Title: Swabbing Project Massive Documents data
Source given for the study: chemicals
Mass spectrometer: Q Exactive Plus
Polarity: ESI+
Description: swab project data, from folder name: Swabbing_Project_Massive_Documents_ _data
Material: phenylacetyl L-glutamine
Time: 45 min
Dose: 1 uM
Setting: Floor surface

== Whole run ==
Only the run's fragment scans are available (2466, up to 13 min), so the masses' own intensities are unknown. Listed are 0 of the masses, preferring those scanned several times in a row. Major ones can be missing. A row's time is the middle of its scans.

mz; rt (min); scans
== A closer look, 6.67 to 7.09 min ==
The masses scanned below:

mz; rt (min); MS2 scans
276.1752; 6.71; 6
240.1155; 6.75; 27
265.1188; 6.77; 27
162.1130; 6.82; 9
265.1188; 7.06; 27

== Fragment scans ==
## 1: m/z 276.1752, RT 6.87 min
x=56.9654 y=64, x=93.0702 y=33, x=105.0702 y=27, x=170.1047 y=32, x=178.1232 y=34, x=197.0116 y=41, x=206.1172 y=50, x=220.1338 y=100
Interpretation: Ion formula probably C20H22N+. This scan alone may not settle the call.

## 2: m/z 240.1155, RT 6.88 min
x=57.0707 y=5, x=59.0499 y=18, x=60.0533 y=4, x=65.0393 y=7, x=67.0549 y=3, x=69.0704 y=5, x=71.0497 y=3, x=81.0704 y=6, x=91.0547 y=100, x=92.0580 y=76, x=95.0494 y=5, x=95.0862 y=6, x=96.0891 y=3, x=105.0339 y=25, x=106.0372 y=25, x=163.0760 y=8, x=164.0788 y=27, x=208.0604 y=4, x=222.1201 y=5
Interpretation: Ion formula probably C13H19ClNO+. This scan alone may not settle the call.
Assigned peaks: 57.0707 C4H9+ | 59.0499 C3H7O+ | 65.0393 C5H5+ | 69.0704 C5H9+ | 81.0704 C6H9+ | 91.0547 C7H7+ | 95.0494 C6H7O+ | 95.0862 C7H11+ | 105.0339 C7H5O+

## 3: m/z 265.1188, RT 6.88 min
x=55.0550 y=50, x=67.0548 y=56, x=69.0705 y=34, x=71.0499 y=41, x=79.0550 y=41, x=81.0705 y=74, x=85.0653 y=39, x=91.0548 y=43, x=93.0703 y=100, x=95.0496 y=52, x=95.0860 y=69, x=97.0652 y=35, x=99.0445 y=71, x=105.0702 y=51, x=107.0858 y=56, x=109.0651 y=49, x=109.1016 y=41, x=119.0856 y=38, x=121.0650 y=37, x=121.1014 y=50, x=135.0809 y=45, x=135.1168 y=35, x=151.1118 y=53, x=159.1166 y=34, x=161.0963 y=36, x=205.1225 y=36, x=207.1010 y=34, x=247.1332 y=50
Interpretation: The ion is C13H17N2O4+. This scan alone may not settle the call.
Assigned peaks: 55.0550 C4H7+ | 67.0548 C5H7+ | 69.0705 C5H9+ | 71.0499 C4H7O+ | 79.0550 C6H7+ | 81.0705 C6H9+ | 85.0653 C5H9O+ | 91.0548 C7H7+ | 93.0703 C7H9+ | 95.0496 C6H7O+ | 95.0860 C7H11+ | 97.0652 C6H9O+ | 99.0445 C5H7O2+ | 105.0702 C8H9+ | 107.0858 C8H11+ | 109.0651 C7H9O+ | 109.1016 C8H13+ | 119.0856 C9H11+ | 121.0650 C8H9O+ | 121.1014 C9H13+ | 135.0809 C9H11O+ | 135.1168 C10H15+ | 151.1118 C10H15O+ | 159.1166 C12H15+ | 161.0963 C11H13O+ | 207.1010 C12H15O3+ loss of CH2N2O

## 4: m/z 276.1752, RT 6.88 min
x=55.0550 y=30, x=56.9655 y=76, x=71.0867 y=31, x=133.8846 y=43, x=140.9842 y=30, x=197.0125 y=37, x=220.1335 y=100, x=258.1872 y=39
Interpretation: Ion formula probably C20H22N+. This scan alone may not settle the call.

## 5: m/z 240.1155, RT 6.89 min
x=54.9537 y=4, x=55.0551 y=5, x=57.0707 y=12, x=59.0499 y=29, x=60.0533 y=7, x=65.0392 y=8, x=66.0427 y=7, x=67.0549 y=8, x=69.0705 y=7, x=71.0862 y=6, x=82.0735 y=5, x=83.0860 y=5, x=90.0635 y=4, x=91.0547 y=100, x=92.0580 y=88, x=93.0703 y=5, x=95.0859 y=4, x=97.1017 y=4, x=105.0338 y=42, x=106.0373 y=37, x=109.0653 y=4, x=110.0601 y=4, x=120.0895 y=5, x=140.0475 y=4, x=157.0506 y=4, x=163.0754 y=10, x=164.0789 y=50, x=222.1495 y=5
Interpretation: Ion C13H19ClNO+, likely [M+H]+ of C13H18ClNO; structure open. This scan alone may not settle the call.
Assigned peaks: 55.0551 C4H7+ | 57.0707 C4H9+ | 59.0499 C3H7O+ | 65.0392 C5H5+ | 67.0549 C5H7+ | 69.0705 C5H9+ | 71.0862 C5H11+ | 83.0860 C6H11+ | 91.0547 C7H7+ | 93.0703 C7H9+ | 97.1017 C7H13+ | 105.0338 C7H5O+ | 110.0601 C6H8NO+

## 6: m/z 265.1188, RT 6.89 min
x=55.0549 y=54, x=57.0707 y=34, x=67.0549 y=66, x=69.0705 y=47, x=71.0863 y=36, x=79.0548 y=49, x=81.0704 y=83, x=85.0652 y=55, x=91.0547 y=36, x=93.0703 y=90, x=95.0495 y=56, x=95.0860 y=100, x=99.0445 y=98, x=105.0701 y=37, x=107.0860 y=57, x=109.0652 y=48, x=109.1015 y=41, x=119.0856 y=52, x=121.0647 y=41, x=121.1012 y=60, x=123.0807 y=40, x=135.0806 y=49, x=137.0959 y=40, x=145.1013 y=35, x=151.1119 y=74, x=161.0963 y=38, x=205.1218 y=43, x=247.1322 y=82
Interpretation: The ion is C13H17N2O4+. This scan alone may not settle the call.
Assigned peaks: 55.0549 C4H7+ | 57.0707 C4H9+ | 67.0549 C5H7+ | 69.0705 C5H9+ | 71.0863 C5H11+ | 79.0548 C6H7+ | 81.0704 C6H9+ | 85.0652 C5H9O+ | 91.0547 C7H7+ | 93.0703 C7H9+ | 95.0495 C6H7O+ | 95.0860 C7H11+ | 99.0445 C5H7O2+ | 105.0701 C8H9+ | 107.0860 C8H11+ | 109.0652 C7H9O+ | 109.1015 C8H13+ | 119.0856 C9H11+ | 121.0647 C8H9O+ | 121.1012 C9H13+ | 123.0807 C8H11O+ | 135.0806 C9H11O+ | 137.0959 C9H13O+ | 145.1013 C11H13+ | 151.1119 C10H15O+ | 161.0963 C11H13O+

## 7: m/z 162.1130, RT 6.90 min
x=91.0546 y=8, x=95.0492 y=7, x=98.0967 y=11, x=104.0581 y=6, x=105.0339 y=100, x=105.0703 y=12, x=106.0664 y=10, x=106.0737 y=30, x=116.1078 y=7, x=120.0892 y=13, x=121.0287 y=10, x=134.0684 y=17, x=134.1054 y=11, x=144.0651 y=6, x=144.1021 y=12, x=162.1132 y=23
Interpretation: Ion formula probably C7H16NO3+. Much of the strong signal is not assigned to this ion.

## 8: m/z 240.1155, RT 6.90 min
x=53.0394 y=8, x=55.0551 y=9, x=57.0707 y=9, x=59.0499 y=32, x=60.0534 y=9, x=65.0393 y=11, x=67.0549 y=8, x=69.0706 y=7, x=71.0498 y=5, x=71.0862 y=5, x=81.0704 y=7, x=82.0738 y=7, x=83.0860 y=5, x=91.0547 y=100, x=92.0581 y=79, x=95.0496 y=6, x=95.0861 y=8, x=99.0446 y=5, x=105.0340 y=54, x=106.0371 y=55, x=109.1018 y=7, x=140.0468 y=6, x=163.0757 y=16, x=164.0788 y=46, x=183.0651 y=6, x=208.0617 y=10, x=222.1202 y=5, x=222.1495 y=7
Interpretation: Ion C13H19ClNO+, likely [M+H]+ of C13H18ClNO; structure open. This scan alone may not settle the call.
Assigned peaks: 53.0394 C4H5+ | 55.0551 C4H7+ | 57.0707 C4H9+ | 59.0499 C3H7O+ | 65.0393 C5H5+ | 67.0549 C5H7+ | 69.0706 C5H9+ | 71.0498 C4H7O+ | 71.0862 C5H11+ | 81.0704 C6H9+ | 83.0860 C6H11+ | 91.0547 C7H7+ | 95.0496 C6H7O+ | 95.0861 C7H11+ | 105.0340 C7H5O+ | 109.1018 C8H13+

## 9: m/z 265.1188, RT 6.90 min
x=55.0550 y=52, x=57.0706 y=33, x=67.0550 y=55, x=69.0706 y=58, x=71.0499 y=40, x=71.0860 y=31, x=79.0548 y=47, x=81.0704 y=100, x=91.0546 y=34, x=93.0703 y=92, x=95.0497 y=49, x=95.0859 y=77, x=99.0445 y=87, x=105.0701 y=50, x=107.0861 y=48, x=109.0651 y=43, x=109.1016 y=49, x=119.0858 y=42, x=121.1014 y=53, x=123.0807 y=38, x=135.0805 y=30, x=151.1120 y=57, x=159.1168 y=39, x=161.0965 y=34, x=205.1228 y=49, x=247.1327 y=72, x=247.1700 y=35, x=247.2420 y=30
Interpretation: The ion is C13H17N2O4+. This scan alone may not settle the call.
Assigned peaks: 55.0550 C4H7+ | 57.0706 C4H9+ | 67.0550 C5H7+ | 69.0706 C5H9+ | 71.0499 C4H7O+ | 71.0860 C5H11+ | 79.0548 C6H7+ | 81.0704 C6H9+ | 91.0546 C7H7+ | 93.0703 C7H9+ | 95.0497 C6H7O+ | 95.0859 C7H11+ | 99.0445 C5H7O2+ | 105.0701 C8H9+ | 107.0861 C8H11+ | 109.0651 C7H9O+ | 109.1016 C8H13+ | 119.0858 C9H11+ | 121.1014 C9H13+ | 123.0807 C8H11O+ | 135.0805 C9H11O+ | 151.1120 C10H15O+ | 159.1168 C12H15+ | 161.0965 C11H13O+

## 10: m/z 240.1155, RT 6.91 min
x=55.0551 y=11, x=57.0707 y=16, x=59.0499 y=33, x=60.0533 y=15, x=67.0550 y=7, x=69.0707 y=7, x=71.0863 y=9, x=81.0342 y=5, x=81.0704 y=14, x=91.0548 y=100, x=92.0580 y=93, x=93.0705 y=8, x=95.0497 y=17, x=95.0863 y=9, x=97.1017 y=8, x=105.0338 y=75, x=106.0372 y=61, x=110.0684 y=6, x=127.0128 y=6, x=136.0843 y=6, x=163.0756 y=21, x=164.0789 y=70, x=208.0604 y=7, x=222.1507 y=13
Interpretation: Ion C13H19ClNO+, likely [M+H]+ of C13H18ClNO; structure open. This scan alone may not settle the call.
Assigned peaks: 55.0551 C4H7+ | 57.0707 C4H9+ | 59.0499 C3H7O+ | 67.0550 C5H7+ | 69.0707 C5H9+ | 71.0863 C5H11+ | 81.0342 C5H5O+ | 81.0704 C6H9+ | 91.0548 C7H7+ | 93.0705 C7H9+ | 95.0497 C6H7O+ | 95.0863 C7H11+ | 97.1017 C7H13+ | 105.0338 C7H5O+

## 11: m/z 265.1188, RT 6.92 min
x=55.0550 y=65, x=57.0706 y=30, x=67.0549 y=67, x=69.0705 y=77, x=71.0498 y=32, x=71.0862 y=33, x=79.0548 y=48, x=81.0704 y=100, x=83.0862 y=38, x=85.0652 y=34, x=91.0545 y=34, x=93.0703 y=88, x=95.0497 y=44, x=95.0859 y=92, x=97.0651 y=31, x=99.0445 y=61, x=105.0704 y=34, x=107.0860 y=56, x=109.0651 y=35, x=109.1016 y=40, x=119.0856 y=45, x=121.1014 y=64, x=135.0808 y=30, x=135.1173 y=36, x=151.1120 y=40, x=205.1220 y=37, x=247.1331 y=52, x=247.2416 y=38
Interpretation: The ion is C13H17N2O4+. This scan alone may not settle the call.
Assigned peaks: 55.0550 C4H7+ | 57.0706 C4H9+ | 67.0549 C5H7+ | 69.0705 C5H9+ | 71.0498 C4H7O+ | 71.0862 C5H11+ | 79.0548 C6H7+ | 81.0704 C6H9+ | 83.0862 C6H11+ | 85.0652 C5H9O+ | 91.0545 C7H7+ | 93.0703 C7H9+ | 95.0497 C6H7O+ | 95.0859 C7H11+ | 97.0651 C6H9O+ | 99.0445 C5H7O2+ | 105.0704 C8H9+ | 107.0860 C8H11+ | 109.0651 C7H9O+ | 109.1016 C8H13+ | 119.0856 C9H11+ | 121.1014 C9H13+ | 135.0808 C9H11O+ | 135.1173 C10H15+ | 151.1120 C10H15O+

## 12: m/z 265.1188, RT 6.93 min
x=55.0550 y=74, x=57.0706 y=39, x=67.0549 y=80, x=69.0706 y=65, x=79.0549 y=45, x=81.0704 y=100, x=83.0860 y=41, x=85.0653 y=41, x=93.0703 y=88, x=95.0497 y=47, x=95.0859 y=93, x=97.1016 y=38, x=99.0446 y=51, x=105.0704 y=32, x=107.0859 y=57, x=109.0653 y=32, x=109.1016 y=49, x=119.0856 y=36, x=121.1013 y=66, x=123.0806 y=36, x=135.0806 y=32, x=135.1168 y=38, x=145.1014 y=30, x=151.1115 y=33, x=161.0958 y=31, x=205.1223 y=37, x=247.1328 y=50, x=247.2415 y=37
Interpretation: The ion is C13H17N2O4+. This scan alone may not settle the call.
Assigned peaks: 55.0550 C4H7+ | 57.0706 C4H9+ | 67.0549 C5H7+ | 69.0706 C5H9+ | 79.0549 C6H7+ | 81.0704 C6H9+ | 83.0860 C6H11+ | 85.0653 C5H9O+ | 93.0703 C7H9+ | 95.0497 C6H7O+ | 95.0859 C7H11+ | 97.1016 C7H13+ | 99.0446 C5H7O2+ | 105.0704 C8H9+ | 107.0859 C8H11+ | 109.0653 C7H9O+ | 109.1016 C8H13+ | 119.0856 C9H11+ | 121.1013 C9H13+ | 123.0806 C8H11O+ | 135.0806 C9H11O+ | 135.1168 C10H15+ | 145.1014 C11H13+ | 151.1115 C10H15O+ | 161.0958 C11H13O+

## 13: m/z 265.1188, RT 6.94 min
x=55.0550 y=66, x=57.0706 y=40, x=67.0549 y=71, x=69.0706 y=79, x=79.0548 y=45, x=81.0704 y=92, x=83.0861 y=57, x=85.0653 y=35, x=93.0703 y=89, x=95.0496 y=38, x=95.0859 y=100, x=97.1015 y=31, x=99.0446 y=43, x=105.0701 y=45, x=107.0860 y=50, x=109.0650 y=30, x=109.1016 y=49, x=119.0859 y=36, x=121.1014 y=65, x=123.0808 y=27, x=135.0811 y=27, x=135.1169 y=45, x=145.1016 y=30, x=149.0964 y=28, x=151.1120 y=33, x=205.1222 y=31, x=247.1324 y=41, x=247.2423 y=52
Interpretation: The ion is C13H17N2O4+. This scan alone may not settle the call.
Assigned peaks: 55.0550 C4H7+ | 57.0706 C4H9+ | 67.0549 C5H7+ | 69.0706 C5H9+ | 79.0548 C6H7+ | 81.0704 C6H9+ | 83.0861 C6H11+ | 85.0653 C5H9O+ | 93.0703 C7H9+ | 95.0496 C6H7O+ | 95.0859 C7H11+ | 97.1015 C7H13+ | 99.0446 C5H7O2+ | 105.0701 C8H9+ | 107.0860 C8H11+ | 109.0650 C7H9O+ | 109.1016 C8H13+ | 119.0859 C9H11+ | 121.1014 C9H13+ | 123.0808 C8H11O+ | 135.0811 C9H11O+ | 135.1169 C10H15+ | 145.1016 C11H13+ | 149.0964 C10H13O+ | 151.1120 C10H15O+

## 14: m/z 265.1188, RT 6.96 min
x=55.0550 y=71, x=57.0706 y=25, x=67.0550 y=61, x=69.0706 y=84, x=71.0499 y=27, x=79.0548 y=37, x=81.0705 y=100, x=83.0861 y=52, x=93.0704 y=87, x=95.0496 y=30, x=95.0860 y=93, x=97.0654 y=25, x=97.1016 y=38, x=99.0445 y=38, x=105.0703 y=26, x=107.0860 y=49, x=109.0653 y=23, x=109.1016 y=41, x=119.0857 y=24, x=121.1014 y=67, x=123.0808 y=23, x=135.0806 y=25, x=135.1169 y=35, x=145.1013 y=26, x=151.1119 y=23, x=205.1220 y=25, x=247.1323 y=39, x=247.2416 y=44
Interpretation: The ion is C13H17N2O4+. This scan alone may not settle the call.
Assigned peaks: 55.0550 C4H7+ | 57.0706 C4H9+ | 67.0550 C5H7+ | 69.0706 C5H9+ | 71.0499 C4H7O+ | 79.0548 C6H7+ | 81.0705 C6H9+ | 83.0861 C6H11+ | 93.0704 C7H9+ | 95.0496 C6H7O+ | 95.0860 C7H11+ | 97.0654 C6H9O+ | 97.1016 C7H13+ | 99.0445 C5H7O2+ | 105.0703 C8H9+ | 107.0860 C8H11+ | 109.0653 C7H9O+ | 109.1016 C8H13+ | 119.0857 C9H11+ | 121.1014 C9H13+ | 123.0808 C8H11O+ | 135.0806 C9H11O+ | 135.1169 C10H15+ | 145.1013 C11H13+ | 151.1119 C10H15O+

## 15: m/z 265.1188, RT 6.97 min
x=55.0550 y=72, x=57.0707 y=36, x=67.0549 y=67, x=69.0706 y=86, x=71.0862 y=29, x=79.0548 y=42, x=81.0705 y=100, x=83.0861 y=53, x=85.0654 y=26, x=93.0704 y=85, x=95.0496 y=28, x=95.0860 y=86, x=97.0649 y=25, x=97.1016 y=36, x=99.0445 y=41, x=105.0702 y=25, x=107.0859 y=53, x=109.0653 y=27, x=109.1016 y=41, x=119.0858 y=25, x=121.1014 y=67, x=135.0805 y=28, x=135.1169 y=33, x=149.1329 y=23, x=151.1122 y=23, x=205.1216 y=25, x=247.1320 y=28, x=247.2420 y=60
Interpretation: The ion is C13H17N2O4+. This scan alone may not settle the call.
Assigned peaks: 55.0550 C4H7+ | 57.0707 C4H9+ | 67.0549 C5H7+ | 69.0706 C5H9+ | 71.0862 C5H11+ | 79.0548 C6H7+ | 81.0705 C6H9+ | 83.0861 C6H11+ | 85.0654 C5H9O+ | 93.0704 C7H9+ | 95.0496 C6H7O+ | 95.0860 C7H11+ | 97.0649 C6H9O+ | 97.1016 C7H13+ | 99.0445 C5H7O2+ | 105.0702 C8H9+ | 107.0859 C8H11+ | 109.0653 C7H9O+ | 109.1016 C8H13+ | 119.0858 C9H11+ | 121.1014 C9H13+ | 135.0805 C9H11O+ | 135.1169 C10H15+ | 149.1329 C11H17+ | 151.1122 C10H15O+

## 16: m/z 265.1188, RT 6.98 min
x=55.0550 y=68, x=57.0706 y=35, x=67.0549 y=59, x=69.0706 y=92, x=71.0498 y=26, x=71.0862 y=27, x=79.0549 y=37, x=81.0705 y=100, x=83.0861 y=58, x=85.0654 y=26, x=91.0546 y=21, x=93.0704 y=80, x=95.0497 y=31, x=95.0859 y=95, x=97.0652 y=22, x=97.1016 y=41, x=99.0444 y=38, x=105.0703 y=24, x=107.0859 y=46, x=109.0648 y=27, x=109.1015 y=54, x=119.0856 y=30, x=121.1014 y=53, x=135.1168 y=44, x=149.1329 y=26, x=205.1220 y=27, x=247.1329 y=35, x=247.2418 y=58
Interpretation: The ion is C13H17N2O4+. This scan alone may not settle the call.
Assigned peaks: 55.0550 C4H7+ | 57.0706 C4H9+ | 67.0549 C5H7+ | 69.0706 C5H9+ | 71.0498 C4H7O+ | 71.0862 C5H11+ | 79.0549 C6H7+ | 81.0705 C6H9+ | 83.0861 C6H11+ | 85.0654 C5H9O+ | 91.0546 C7H7+ | 93.0704 C7H9+ | 95.0497 C6H7O+ | 95.0859 C7H11+ | 97.0652 C6H9O+ | 97.1016 C7H13+ | 99.0444 C5H7O2+ | 105.0703 C8H9+ | 107.0859 C8H11+ | 109.0648 C7H9O+ | 109.1015 C8H13+ | 119.0856 C9H11+ | 121.1014 C9H13+ | 135.1168 C10H15+ | 149.1329 C11H17+

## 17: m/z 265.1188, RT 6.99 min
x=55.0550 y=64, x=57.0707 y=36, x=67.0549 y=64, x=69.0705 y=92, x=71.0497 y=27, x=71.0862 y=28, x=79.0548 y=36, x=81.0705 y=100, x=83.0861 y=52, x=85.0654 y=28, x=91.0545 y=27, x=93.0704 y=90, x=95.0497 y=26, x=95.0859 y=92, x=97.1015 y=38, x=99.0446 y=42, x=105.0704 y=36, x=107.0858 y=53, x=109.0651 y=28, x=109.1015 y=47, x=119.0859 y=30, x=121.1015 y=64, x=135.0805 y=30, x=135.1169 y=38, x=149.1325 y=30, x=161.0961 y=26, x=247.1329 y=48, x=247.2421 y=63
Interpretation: The ion is C13H17N2O4+. This scan alone may not settle the call.
Assigned peaks: 55.0550 C4H7+ | 57.0707 C4H9+ | 67.0549 C5H7+ | 69.0705 C5H9+ | 71.0497 C4H7O+ | 71.0862 C5H11+ | 79.0548 C6H7+ | 81.0705 C6H9+ | 83.0861 C6H11+ | 85.0654 C5H9O+ | 91.0545 C7H7+ | 93.0704 C7H9+ | 95.0497 C6H7O+ | 95.0859 C7H11+ | 97.1015 C7H13+ | 99.0446 C5H7O2+ | 105.0704 C8H9+ | 107.0858 C8H11+ | 109.0651 C7H9O+ | 109.1015 C8H13+ | 119.0859 C9H11+ | 121.1015 C9H13+ | 135.0805 C9H11O+ | 135.1169 C10H15+ | 149.1325 C11H17+ | 161.0961 C11H13O+

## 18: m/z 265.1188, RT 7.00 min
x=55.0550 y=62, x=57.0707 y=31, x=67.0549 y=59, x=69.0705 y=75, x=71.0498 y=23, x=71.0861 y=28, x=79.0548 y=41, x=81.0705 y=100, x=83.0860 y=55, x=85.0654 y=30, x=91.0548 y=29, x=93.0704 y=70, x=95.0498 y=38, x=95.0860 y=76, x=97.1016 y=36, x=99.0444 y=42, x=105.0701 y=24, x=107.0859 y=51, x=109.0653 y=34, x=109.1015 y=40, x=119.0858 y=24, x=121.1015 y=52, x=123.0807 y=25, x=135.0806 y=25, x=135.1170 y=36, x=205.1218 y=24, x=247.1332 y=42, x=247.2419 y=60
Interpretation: The ion is C13H17N2O4+. This scan alone may not settle the call.
Assigned peaks: 55.0550 C4H7+ | 57.0707 C4H9+ | 67.0549 C5H7+ | 69.0705 C5H9+ | 71.0498 C4H7O+ | 71.0861 C5H11+ | 79.0548 C6H7+ | 81.0705 C6H9+ | 83.0860 C6H11+ | 85.0654 C5H9O+ | 91.0548 C7H7+ | 93.0704 C7H9+ | 95.0498 C6H7O+ | 95.0860 C7H11+ | 97.1016 C7H13+ | 99.0444 C5H7O2+ | 105.0701 C8H9+ | 107.0859 C8H11+ | 109.0653 C7H9O+ | 109.1015 C8H13+ | 119.0858 C9H11+ | 121.1015 C9H13+ | 123.0807 C8H11O+ | 135.0806 C9H11O+ | 135.1170 C10H15+

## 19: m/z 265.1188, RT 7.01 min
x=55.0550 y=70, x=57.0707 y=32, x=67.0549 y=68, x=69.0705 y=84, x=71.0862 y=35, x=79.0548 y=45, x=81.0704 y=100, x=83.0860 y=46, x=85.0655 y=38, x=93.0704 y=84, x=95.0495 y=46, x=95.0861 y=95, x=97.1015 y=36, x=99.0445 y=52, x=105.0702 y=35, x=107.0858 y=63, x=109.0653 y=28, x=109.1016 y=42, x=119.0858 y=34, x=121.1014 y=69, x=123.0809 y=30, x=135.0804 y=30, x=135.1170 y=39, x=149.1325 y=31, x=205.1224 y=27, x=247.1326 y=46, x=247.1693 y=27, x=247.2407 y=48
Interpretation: The ion is C13H17N2O4+. This scan alone may not settle the call.
Assigned peaks: 55.0550 C4H7+ | 57.0707 C4H9+ | 67.0549 C5H7+ | 69.0705 C5H9+ | 71.0862 C5H11+ | 79.0548 C6H7+ | 81.0704 C6H9+ | 83.0860 C6H11+ | 85.0655 C5H9O+ | 93.0704 C7H9+ | 95.0495 C6H7O+ | 95.0861 C7H11+ | 97.1015 C7H13+ | 99.0445 C5H7O2+ | 105.0702 C8H9+ | 107.0858 C8H11+ | 109.0653 C7H9O+ | 109.1016 C8H13+ | 119.0858 C9H11+ | 121.1014 C9H13+ | 123.0809 C8H11O+ | 135.0804 C9H11O+ | 135.1170 C10H15+ | 149.1325 C11H17+

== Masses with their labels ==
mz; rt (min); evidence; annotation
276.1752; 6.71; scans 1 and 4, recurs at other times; tentatively C20H22N+ (perhaps background, or a peak's tail)
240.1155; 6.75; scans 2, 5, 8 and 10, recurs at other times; probably C13H18ClNO [M+H]+ (perhaps background, or a peak's tail)
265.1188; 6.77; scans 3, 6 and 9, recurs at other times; probably C13H17N2O4+ (perhaps background, or a peak's tail)
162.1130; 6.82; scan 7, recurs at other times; tentatively C7H16NO3+ (the spectrum may be mixed) (perhaps background, or a peak's tail)
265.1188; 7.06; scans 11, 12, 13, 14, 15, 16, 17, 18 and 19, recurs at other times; probably C13H17N2O4+ (perhaps background, or a peak's tail)